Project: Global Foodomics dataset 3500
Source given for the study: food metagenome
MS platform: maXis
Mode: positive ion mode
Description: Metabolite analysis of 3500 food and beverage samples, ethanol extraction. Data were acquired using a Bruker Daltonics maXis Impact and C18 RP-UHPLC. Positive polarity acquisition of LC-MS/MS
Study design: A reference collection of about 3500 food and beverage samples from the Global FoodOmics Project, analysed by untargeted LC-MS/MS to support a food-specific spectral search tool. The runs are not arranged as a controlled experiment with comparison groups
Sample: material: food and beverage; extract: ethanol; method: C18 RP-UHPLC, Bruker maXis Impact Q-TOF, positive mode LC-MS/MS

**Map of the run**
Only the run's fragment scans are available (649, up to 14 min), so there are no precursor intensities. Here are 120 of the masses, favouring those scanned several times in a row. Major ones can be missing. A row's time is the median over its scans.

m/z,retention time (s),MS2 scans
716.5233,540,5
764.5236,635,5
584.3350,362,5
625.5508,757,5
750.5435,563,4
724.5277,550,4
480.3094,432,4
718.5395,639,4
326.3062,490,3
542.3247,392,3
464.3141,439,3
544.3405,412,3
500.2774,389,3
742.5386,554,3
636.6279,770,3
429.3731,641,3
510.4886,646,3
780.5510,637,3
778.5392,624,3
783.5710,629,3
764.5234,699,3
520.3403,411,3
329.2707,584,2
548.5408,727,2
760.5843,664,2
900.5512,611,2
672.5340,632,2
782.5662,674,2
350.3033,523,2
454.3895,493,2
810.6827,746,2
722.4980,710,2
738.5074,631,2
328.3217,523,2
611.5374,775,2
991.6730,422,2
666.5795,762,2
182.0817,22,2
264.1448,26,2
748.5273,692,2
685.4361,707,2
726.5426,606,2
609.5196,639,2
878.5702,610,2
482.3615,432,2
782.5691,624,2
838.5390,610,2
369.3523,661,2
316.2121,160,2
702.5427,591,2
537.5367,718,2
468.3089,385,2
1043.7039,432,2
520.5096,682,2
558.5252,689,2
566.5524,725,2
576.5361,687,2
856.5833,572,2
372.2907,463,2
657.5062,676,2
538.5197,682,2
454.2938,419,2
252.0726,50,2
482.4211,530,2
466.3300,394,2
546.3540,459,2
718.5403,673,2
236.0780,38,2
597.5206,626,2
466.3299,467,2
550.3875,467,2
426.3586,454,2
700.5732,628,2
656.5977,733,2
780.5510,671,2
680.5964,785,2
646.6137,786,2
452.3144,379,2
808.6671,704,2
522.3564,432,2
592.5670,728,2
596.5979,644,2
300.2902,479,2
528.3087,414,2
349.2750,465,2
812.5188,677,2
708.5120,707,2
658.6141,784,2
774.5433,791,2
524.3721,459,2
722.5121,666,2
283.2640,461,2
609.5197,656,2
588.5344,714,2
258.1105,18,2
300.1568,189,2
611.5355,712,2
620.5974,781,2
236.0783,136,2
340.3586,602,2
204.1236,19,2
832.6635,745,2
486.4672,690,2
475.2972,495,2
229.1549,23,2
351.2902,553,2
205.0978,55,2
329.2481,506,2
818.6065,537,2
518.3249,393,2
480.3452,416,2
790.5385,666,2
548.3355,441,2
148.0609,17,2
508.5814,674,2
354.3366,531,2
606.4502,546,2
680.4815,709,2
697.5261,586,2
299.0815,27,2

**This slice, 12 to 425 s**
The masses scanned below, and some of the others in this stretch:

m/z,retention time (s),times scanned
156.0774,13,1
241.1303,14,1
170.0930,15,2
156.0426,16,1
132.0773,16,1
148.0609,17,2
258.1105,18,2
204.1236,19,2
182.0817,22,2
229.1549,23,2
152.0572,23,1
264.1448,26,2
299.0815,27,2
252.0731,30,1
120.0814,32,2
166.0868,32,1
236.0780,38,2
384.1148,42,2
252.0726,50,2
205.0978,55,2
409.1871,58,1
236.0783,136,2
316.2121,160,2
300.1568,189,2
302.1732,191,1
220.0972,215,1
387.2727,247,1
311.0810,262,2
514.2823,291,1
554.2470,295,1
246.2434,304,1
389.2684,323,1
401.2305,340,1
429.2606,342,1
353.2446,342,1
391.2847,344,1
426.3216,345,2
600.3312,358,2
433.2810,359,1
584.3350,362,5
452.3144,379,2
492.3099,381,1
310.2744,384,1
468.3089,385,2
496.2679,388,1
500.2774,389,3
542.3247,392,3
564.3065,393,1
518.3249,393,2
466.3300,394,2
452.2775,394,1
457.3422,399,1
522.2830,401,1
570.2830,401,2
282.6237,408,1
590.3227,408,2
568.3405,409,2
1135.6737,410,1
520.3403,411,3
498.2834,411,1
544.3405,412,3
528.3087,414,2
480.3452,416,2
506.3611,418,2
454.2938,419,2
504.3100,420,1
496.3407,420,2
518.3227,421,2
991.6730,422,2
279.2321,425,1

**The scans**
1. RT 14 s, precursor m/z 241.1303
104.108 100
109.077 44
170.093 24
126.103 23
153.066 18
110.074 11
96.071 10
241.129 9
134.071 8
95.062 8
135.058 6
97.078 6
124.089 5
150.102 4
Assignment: [M+H]+ of C10H16N4O3, probably Anserine, Cn1cncc1CC(NC(=O)CCN)C(=O)O. Likely class: Peptidomimetics.
Structure candidates for C10H16N4O3 [M+H]+, most likely first:
- Anserine, Cn1cncc1CC(NC(=O)CCN)C(=O)O, p=0.82
- Balenine, Cn1cnc(CC(NC(=O)CCN)C(=O)O)c1, p=0.03
- other, p=0.15
Peak assignments:
- 241.129 = C10H17N4O3+ precursor
- 170.093 = C7H12N3O2+ (piece *NC(Cc1cncn1C)C(=O)O)
- 153.066 = C7H9N2O2+ (piece *C(Cc1cncn1C)C(=O)O)
- 126.103 = C6H12N3+
- 109.077 = C6H9N2+
- 104.108 = C5H14NO+
- 95.062 = C5H7N2+ (piece *Cc1cncn1C)

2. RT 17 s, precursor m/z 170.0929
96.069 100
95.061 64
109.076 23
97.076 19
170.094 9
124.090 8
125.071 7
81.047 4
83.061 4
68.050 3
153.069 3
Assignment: [M+H]+, C7H11N3O2, n1cc(CC(N)C(=O)O)n(C)c1, 3-methylhistidine [level 2]. Belongs to Carboxylic acids and derivatives.
Peak assignments:
- 170.094 = C7H12N3O2+ precursor
- 109.076 = C6H9N2+ (loss of CH3NO2)
- 97.076 = C5H9N2+ (piece *Cc1cncn1C)
- 95.061 = C5H7N2+ (piece *Cc1cncn1C)
- 83.061 = C4H7N2+ (piece *c1cncn1C)
- 68.050 = C4H6N+

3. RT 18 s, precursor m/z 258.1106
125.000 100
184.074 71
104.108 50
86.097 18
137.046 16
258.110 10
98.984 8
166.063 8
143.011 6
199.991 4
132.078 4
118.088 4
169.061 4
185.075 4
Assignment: Formula C8H20NO6P, ion [M+H]+. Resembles Glycero-3-phosphocholine (C[N+](C)(C)CCOP(=O)([O-])OCC(O)CO) but not peak for peak; possibly an isomer.
Peak assignments:
- 258.110 = C8H21NO6P+ precursor
- 166.063 = C5H13NO3P+ (loss of C3H8O3)
- 125.000 = C2H6O4P+
- 104.108 = C5H14NO+
- 98.984 = H4O4P+
- 86.097 = C5H12N+

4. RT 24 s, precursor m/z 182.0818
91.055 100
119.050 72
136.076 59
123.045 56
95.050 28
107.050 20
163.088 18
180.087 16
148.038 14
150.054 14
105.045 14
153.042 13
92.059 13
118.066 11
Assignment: Level 3: C9H11NO3 | [M+H]+ | Tyrosine or isomer | NC(Cc1ccc(O)cc1)C(=O)O Alternative with the same formula: 3-Hydroxyphenylalanine (NC(Cc1cccc(O)c1)C(=O)O).
Peak assignments:
- 136.076 = C8H10NO+ (loss of CH2O2)
- 123.045 = C7H7O2+ (loss of C2H5NO)
- 119.050 = C8H7O+ (loss of CH5NO2)
- 107.050 = C7H7O+ (loss of C2H5NO2)
- 95.050 = C6H7O+ (loss of C3H5NO2)
- 91.055 = C7H7+ (loss of C2H5NO3)

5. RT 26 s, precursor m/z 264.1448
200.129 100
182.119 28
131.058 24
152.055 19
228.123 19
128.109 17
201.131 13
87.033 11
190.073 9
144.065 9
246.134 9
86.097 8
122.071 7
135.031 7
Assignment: Likely formula C11H21NO6 ([M+H]+, ion C11H22NO6+).
Structure candidates for C11H21NO6 [M+H]+, most likely first:
- CC(C)CC(NCC(=O)C(O)C(O)CO)C(=O)O, p=0.19
- CC(C)CC(NCC1(O)OCC(O)C1O)C(=O)O (in silico), p=0.16
- other, p=0.65
Peak assignments:
- 246.134 = C11H20NO5+ (loss of H2O)
- 228.123 = C11H18NO4+ (loss of 2 H2O)
- 200.129 = C10H18NO3+ (loss of CH2O2 + H2O)
- 190.073 = C7H12NO5+ (loss of C4H10O)
- 182.119 = C10H16NO2+
- 152.055 = C4H10NO5+
- 144.065 = C6H10NO3+
- 86.097 = C5H12N+

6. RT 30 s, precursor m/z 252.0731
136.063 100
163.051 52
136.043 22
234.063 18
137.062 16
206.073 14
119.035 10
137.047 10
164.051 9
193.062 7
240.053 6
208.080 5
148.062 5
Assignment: Best ion formula, uncertain: C9H10N5O4+. May be an in-source fragment.
Peak assignments:
- 234.063 = C9H8N5O3+ (loss of H2O)
- 163.051 = C8H7N2O2+ (loss of CH3N3O2)
- 136.063 = C5H6N5+

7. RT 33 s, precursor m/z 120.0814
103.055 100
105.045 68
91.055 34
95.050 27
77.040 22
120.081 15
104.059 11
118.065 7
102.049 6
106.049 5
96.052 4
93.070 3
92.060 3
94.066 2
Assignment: Ion formula C8H10N+; adduct and structure open. May be an in-source fragment.
Peak assignments:
- 120.081 = C8H10N+ precursor
- 103.055 = C8H7+ (loss of NH3)
- 91.055 = C7H7+ (loss of CH3N)
- 77.040 = C6H5+ (loss of C2H5N)

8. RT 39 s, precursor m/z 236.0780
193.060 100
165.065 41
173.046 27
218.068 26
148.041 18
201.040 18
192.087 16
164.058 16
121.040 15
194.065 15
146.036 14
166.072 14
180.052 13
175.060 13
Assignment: Likely formula C9H9N5O3 ([M+H]+, ion C9H10N5O3+). Likely class: Pteridines and derivatives.
Structure candidates for C9H9N5O3 [M+H]+, most likely first:
- 2-amino-6-(1-hydroxy-2-oxopropyl)-3H-pteridin-4-one, CC(=O)C(O)c1cnc2nc(N)[nH]c(=O)c2n1, p=0.29
- other, p=0.71
Peak assignments:
- 218.068 = C9H8N5O2+ (loss of H2O)
- 193.060 = C7H7N5O2+•
- 180.052 = C6H6N5O2+ (loss of C3H4O)
- 173.046 = C8H5N4O+ (loss of CH5NO2)
- 166.072 = C6H8N5O+ (loss of C3H2O2)
- 165.065 = C6H7N5O+•
- 164.058 = C6H6N5O+ (loss of C3H4O2)
- 146.036 = C7H4N3O+ (loss of C2H6N2O2)
- 121.040 = C6H5N2O+

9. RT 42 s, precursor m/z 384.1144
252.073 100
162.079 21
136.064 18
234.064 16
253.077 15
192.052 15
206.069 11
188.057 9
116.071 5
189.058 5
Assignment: [M+H]+ of S-N6-succinyladenosine (C14H17N5O8); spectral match. n1cnc2c(ncn2C2OC(CO)C(O)C2O)c1NC(CC(=O)O)C(=O)O. Class: Nucleosides, nucleotides, and analogues / Purine nucleosides.
Peak assignments:
- 234.064 = C9H8N5O3+
- 206.069 = C8H8N5O2+
- 162.079 = C7H8N5+
- 136.064 = C7H8N2O+•

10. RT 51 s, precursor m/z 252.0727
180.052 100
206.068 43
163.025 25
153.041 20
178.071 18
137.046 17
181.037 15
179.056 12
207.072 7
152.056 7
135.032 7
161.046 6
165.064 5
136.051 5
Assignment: Likely formula C9H9N5O4 ([M+H]+, ion C9H10N5O4+).
Peak assignments:
- 206.068 = C8H8N5O2+ (loss of CH2O2)
- 181.037 = C6H5N4O3+ (loss of C3H5NO)
- 180.052 = C6H6N5O2+ (loss of C3H4O2)
- 161.046 = C7H5N4O+ (loss of C2H5NO3)
- 153.041 = C5H5N4O2+ (loss of C4H5NO2)
- 137.046 = C5H5N4O+
- 136.051 = C6H6N3O+

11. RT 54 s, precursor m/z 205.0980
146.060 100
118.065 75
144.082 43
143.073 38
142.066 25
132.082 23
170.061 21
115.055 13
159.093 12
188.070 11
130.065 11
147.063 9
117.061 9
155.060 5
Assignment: C11H12N2O2, seen as [M+H]+. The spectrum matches Tryptophan, C(N)(Cc1c[nH]c2ccccc12)C(=O)O (MSI level 2).
Peak assignments:
- 170.061 = C11H8NO+ (loss of H2O + NH3)
- 159.093 = C10H11N2+ tryptophan immonium
- 146.060 = C9H8NO+ (loss of C2H5NO)
- 144.082 = C10H10N+ (loss of CH3NO2)
- 143.073 = C10H9N+•
- 142.066 = C10H8N+ (loss of CH5NO2)
- 132.082 = C9H10N+ (piece *Cc1c[nH]c2ccccc12)
- 130.065 = C9H8N+ indolylmethyl (quinolinium)
- 118.065 = C8H8N+ (piece *c1c[nH]c2ccccc12)
- 115.055 = C9H7+ (loss of C2H6N2O2)

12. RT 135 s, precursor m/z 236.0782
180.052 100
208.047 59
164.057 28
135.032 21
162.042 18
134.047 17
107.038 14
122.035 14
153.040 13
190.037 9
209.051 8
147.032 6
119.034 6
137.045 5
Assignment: Likely formula C9H9N5O3 ([M+H]+, ion C9H10N5O3+). Likely class: Pteridines and derivatives.
Structure candidates for C9H9N5O3 [M+H]+, most likely first:
- CCOC(=O)c1cnc2[nH]c(N)nc(=O)c2n1 (in silico), p=0.17
- ethyl 2-amino-4-oxo-3H-pteridine-7-carboxylate, CCOC(=O)c1cnc2c(=O)[nH]c(N)nc2n1 (in silico), p=0.05
- other, p=0.78
Peak assignments:
- 208.047 = C7H6N5O3+ (loss of C2H4)
- 190.037 = C7H4N5O2+ (loss of C2H6O)
- 180.052 = C6H6N5O2+ (loss of C3H4O)
- 164.057 = C6H6N5O+ (loss of C3H4O2)
- 162.042 = C6H4N5O+ (loss of C3H6O2)
- 153.040 = C5H5N4O2+ (loss of C4H5NO)
- 135.032 = C5H3N4O+
- 134.047 = C5H4N5+
- 122.035 = C5H4N3O+
- 107.038 = C6H5NO+•

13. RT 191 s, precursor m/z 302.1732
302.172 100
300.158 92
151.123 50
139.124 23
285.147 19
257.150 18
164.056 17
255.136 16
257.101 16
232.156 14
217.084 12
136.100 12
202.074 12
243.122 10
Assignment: Neutral losses: NH3 to 285.147. Fragments with one fitting formula: 151.123 C9H15N2+, 139.124 C8H15N2+. Formula candidates: C14H20N7O+, score 0.09. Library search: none.

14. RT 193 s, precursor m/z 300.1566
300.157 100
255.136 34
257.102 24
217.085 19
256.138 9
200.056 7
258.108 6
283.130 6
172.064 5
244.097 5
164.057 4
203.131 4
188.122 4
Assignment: Neutral losses: NH3 to 283.130, CH3NO to 255.136. Formula candidates: C13H22N3O5+, score 0.61. If right, neutral C13H21N3O5, [M+H]+. Assuming C13H22N3O5+: assigned ions: 283.130 C13H19N2O5+, 255.136 C12H19N2O4+, 200.056 C8H10NO5+, 164.057 C5H10NO5+. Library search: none.

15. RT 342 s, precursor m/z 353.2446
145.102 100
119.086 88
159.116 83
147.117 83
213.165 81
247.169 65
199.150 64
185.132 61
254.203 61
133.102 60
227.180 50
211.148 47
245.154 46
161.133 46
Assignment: Fragments with one fitting formula: 161.133 C12H17+, 145.102 C11H13+, 133.102 C10H13+, 119.086 C9H11+. Formula: undetermined. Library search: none.

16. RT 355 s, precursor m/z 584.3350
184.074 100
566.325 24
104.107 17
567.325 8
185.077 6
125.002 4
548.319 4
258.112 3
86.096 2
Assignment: Likely formula C30H50NO8P ([M+H]+, ion C30H51NO8P+). Likely class: Glycerophospholipids.
Peak assignments:
- 566.325 = C30H49NO7P+ (loss of H2O)
- 104.107 = C5H14NO+

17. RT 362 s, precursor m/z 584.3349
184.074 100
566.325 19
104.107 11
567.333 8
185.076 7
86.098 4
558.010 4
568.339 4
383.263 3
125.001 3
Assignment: Likely formula C30H50NO8P ([M+H]+, ion C30H51NO8P+).
Peak assignments:
- 566.325 = C30H49NO7P+ (loss of H2O)
- 104.107 = C5H14NO+

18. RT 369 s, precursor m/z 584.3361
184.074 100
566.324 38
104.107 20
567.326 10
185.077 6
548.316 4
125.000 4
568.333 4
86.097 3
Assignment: Likely formula C30H50NO8P ([M+H]+, ion C30H51NO8P+). Likely class: Glycerophospholipids.
Peak assignments:
- 548.316 = C30H47NO6P+ (loss of 2 H2O)
- 104.107 = C5H14NO+

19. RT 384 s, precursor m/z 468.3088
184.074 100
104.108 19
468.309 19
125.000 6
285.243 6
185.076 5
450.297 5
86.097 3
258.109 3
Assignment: LPC 14:0, C22H46NO7P, [M+H]+; lysophosphatidylcholine by its class-specific fragments. Branching and the place of the chain on the backbone are not determined.
Peak assignments:
- 468.309 = C22H47NO7P+ precursor
- 285.243 = C17H33O3+
- 125.000 = C2H6O4P+
- 104.108 = C5H14NO+

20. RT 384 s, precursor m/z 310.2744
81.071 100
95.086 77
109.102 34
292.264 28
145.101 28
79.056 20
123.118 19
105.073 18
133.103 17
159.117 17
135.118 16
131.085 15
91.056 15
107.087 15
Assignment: Ion formula C19H36NO2+; adduct and structure open. A better scan would help confirm this.
Peak assignments:
- 292.264 = C19H34NO+ (loss of H2O)
- 159.117 = C12H15+
- 145.101 = C11H13+
- 135.118 = C10H15+
- 133.103 = C10H13+
- 131.085 = C10H11+
- 109.102 = C8H13+
- 107.087 = C8H11+
- 95.086 = C7H11+
- 81.071 = C6H9+

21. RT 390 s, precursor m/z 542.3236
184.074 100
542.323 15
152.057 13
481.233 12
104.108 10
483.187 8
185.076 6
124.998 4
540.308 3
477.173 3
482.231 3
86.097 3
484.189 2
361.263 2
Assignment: [M+H]+ of LPC 20:5, C28H48NO7P (rule-based lipid annotation).
Peak assignments:
- 542.323 = C28H49NO7P+ precursor
- 104.108 = C5H14NO+

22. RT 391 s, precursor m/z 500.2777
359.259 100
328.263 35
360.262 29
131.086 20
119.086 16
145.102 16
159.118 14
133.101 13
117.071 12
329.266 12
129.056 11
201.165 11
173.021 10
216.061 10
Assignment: LPE 20:5, C25H42NO7P, [M+H]+; lysophosphatidylethanolamine by its class-specific fragments. Double-bond position and branching are not determined.
Peak assignments:
- 359.259 = C23H35O3+
- 201.165 = C15H21+
- 173.021 = C3H10O6P+
- 159.118 = C12H15+
- 145.102 = C11H13+
- 133.101 = C10H13+
- 131.086 = C10H11+
- 129.056 = C6H9O3+
- 119.086 = C9H11+
- 117.071 = C9H9+

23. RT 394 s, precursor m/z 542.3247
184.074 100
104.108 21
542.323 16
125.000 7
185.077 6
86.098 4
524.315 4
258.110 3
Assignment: Lipid: LPC 20:5 (C28H48NO7P, [M+H]+).
Peak assignments:
- 542.323 = C28H49NO7P+ precursor
- 125.000 = C2H6O4P+
- 104.108 = C5H14NO+

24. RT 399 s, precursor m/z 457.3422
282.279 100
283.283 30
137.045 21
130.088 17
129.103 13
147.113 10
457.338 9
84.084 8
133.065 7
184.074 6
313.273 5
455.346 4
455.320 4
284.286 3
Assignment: Ion formula C28H45N2O3+; adduct and structure open. A better scan would help confirm this.

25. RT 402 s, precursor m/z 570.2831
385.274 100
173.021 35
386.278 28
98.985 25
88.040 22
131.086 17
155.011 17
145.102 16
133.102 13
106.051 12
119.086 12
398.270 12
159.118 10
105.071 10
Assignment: LPS 22:6, C28H44NO9P, [M+H]+ (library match).
Peak assignments:
- 173.021 = C3H10O6P+
- 159.118 = C12H15+
- 155.011 = C3H8O5P+
- 145.102 = C11H13+
- 133.102 = C10H13+
- 131.086 = C10H11+
- 119.086 = C9H11+
- 106.051 = C3H8NO3+
- 105.071 = C8H9+
- 98.985 = H4O4P+

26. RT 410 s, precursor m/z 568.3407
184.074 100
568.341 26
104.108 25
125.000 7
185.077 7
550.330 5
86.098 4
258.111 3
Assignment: Level 3: LPC 22:6 | C30H50NO7P | [M+H]+. The chain is known only by its carbons and double bonds.
Peak assignments:
- 568.341 = C30H51NO7P+ precursor
- 550.330 = C30H49NO6P+ (loss of H2O)
- 125.000 = C2H6O4P+
- 104.108 = C5H14NO+
- 86.098 = C5H12N+

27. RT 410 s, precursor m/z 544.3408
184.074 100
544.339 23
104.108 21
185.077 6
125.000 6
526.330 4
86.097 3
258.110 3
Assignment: LPC 20:4, C28H50NO7P, [M+H]+; lysophosphatidylcholine by its class-specific fragments.
Peak assignments:
- 544.339 = C28H51NO7P+ precursor
- 526.330 = C28H49NO6P+ (loss of H2O)
- 125.000 = C2H6O4P+
- 104.108 = C5H14NO+

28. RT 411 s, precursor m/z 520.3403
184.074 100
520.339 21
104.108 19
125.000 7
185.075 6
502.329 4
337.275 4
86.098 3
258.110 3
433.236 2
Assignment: [M+H]+ of LPC 18:2, C26H50NO7P (rule-based lipid annotation). The chain is known only by its carbons and double bonds.
Peak assignments:
- 520.339 = C26H51NO7P+ precursor
- 125.000 = C2H6O4P+
- 104.108 = C5H14NO+

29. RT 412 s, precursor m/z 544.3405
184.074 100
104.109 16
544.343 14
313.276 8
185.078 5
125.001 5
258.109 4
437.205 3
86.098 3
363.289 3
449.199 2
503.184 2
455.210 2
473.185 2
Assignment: Level 3: LPC 20:4 | C28H50NO7P | [M+H]+.
Peak assignments:
- 544.343 = C28H51NO7P+ precursor
- 313.276 = C19H37O3+
- 125.001 = C2H6O4P+

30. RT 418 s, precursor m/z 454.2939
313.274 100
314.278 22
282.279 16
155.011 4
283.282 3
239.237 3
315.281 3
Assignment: Level 3: LPE 16:0 | C21H44NO7P | [M+H]+.
Peak assignments:
- 313.274 = C19H37O3+
- 282.279 = C18H36NO+

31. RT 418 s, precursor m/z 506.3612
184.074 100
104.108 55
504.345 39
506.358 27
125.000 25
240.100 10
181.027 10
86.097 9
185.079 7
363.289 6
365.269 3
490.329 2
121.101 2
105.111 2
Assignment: [M+H]+ of LPC O-18:2, C26H52NO6P.
Peak assignments:
- 506.358 = C26H53NO6P+ precursor
- 240.100 = C8H19NO5P+
- 181.027 = C5H10O5P+
- 125.000 = C2H6O4P+
- 104.108 = C5H14NO+
- 86.097 = C5H12N+

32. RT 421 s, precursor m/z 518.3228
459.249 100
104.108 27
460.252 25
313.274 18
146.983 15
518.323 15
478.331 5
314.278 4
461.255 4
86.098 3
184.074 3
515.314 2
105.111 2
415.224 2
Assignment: Level 3: C24H50NO7P | [M+Na]+ | LPC 16:0 or isomer. Belongs to lysophosphatidylcholine.
Peak assignments:
- 459.249 = C21H41NaO7P+ (loss of C3H9N)
- 415.224 = C19H37NaO6P+
- 313.274 = C19H37O3+
- 146.983 = C2H5NaO4P+
- 104.108 = C5H14NO+
- 86.098 = C5H12N+

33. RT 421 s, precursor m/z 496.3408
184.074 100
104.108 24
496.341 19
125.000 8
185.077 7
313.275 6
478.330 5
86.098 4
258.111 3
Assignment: Elutes with scan 32, and together they fit one molecule, C24H50NO7P, as [M+Na]+ there and [M+H]+ here. LPC 16:0, C24H50NO7P, [M+H]+; lysophosphatidylcholine by its class-specific fragments.
Peak assignments:
- 496.341 = C24H51NO7P+ precursor
- 478.330 = C24H49NO6P+ (loss of H2O)
- 313.275 = C19H37O3+
- 125.000 = C2H6O4P+
- 104.108 = C5H14NO+
- 86.098 = C5H12N+

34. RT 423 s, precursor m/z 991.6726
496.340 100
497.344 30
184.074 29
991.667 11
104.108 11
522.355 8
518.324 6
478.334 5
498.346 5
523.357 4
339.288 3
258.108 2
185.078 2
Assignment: Comes out with scan 33, and the two masses fit one molecule, C24H50NO7P, as [M+H]+ there and [2M+H]+ here. So this ion is probably C48H101N2O14P2+.
Peak assignments:
- 991.667 = C48H101N2O14P2+ precursor
- 478.334 = C31H44NO3+

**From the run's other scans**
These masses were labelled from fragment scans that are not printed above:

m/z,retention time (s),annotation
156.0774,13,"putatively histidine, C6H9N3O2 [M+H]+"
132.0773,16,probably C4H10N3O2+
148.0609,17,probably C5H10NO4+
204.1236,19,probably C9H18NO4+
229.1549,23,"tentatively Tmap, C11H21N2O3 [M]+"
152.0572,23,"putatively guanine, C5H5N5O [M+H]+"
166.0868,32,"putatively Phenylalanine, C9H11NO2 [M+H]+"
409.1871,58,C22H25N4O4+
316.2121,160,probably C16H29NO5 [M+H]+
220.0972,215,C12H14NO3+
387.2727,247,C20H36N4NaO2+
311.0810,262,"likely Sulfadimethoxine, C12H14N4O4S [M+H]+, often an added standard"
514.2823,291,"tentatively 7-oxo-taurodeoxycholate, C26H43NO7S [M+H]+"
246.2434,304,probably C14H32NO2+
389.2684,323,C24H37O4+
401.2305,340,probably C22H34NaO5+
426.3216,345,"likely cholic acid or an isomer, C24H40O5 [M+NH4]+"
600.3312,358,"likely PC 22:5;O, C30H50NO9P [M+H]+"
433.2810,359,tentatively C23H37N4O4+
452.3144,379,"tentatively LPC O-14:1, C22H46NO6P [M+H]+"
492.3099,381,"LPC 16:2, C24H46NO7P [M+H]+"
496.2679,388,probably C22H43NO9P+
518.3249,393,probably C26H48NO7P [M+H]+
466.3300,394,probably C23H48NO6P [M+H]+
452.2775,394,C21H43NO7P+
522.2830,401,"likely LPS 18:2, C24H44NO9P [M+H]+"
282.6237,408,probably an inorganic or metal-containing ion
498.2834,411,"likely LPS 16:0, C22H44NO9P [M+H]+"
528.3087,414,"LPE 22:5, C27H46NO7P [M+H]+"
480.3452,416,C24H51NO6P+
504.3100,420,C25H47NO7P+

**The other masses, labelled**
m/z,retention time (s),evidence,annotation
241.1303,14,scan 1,"likely Anserine, C10H16N4O3 [M+H]+"
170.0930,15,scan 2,"putatively 3-methylhistidine, C7H11N3O2 [M+H]+"
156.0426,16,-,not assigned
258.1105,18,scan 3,"tentatively Glycero-3-phosphocholine or an isomer, C8H20NO6P [M+H]+"
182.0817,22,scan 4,"tentatively Tyrosine or an isomer, C9H11NO3 [M+H]+"
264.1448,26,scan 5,probably C11H21NO6 [M+H]+
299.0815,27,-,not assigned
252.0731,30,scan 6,tentatively C9H10N5O4+
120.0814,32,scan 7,C8H10N+
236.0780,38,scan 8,probably C9H9N5O3 [M+H]+
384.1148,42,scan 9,"putatively S-N6-succinyladenosine, C14H17N5O8 [M+H]+"
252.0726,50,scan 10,probably C9H9N5O4 [M+H]+
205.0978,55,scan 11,"putatively Tryptophan, C11H12N2O2 [M+H]+"
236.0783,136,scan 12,probably C9H9N5O3 [M+H]+
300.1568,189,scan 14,not assigned
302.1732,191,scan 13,not assigned
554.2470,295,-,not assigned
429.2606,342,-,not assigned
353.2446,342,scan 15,not assigned
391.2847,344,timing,probably [M+H-H2O]+ of the molecule that gives 426.3216 (likely cholic acid or an isomer)
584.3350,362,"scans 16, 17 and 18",probably C30H50NO8P [M+H]+
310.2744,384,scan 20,probably C19H36NO2+
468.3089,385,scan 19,"LPC 14:0, C22H46NO7P [M+H]+"
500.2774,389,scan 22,"LPE 20:5, C25H42NO7P [M+H]+"
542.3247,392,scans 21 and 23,"LPC 20:5, C28H48NO7P [M+H]+"
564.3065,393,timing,probably [M+Na]+ of the molecule that gives 542.3247 (LPC 20:5)
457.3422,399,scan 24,probably C28H45N2O3+
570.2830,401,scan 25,"putatively LPS 22:6, C28H44NO9P [M+H]+"
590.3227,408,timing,probably [M+Na]+ of the molecule that gives 568.3405 (LPC 22:6)
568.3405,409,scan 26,"LPC 22:6, C30H50NO7P [M+H]+"
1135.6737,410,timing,probably [2M+H]+ of the molecule that gives 568.3405 (LPC 22:6)
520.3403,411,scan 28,"LPC 18:2, C26H50NO7P [M+H]+"
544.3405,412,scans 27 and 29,"LPC 20:4, C28H50NO7P [M+H]+"
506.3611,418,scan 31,"LPC O-18:2, C26H52NO6P [M+H]+"
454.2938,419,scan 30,"LPE 16:0, C21H44NO7P [M+H]+"
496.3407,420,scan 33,"LPC 16:0, C24H50NO7P [M+H]+"
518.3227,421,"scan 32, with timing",probably [M+Na]+ of the molecule that gives 496.3407 (LPC 16:0)
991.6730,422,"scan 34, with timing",probably [2M+H]+ of the molecule that gives 496.3407 (LPC 16:0)
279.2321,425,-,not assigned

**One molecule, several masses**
- At 345 s, 2 masses probably come from one molecule, likely cholic acid or an isomer (C24H40O5): 426.3216 [M+NH4]+ and 391.2847 [M+H-H2O]+.
- At 392 s, 2 masses probably come from one molecule, LPC 20:5 (C28H48NO7P): 542.3247 [M+H]+ and 564.3065 [M+Na]+.
- At 409 s, 3 masses probably come from one molecule, LPC 22:6 (C30H50NO7P): 568.3405 [M+H]+, 590.3227 [M+Na]+ and 1135.6737 [2M+H]+.
- At 420 s, 3 masses probably come from one molecule, LPC 16:0 (C24H50NO7P): 496.3407 [M+H]+, 518.3227 [M+Na]+ and 991.6730 [2M+H]+.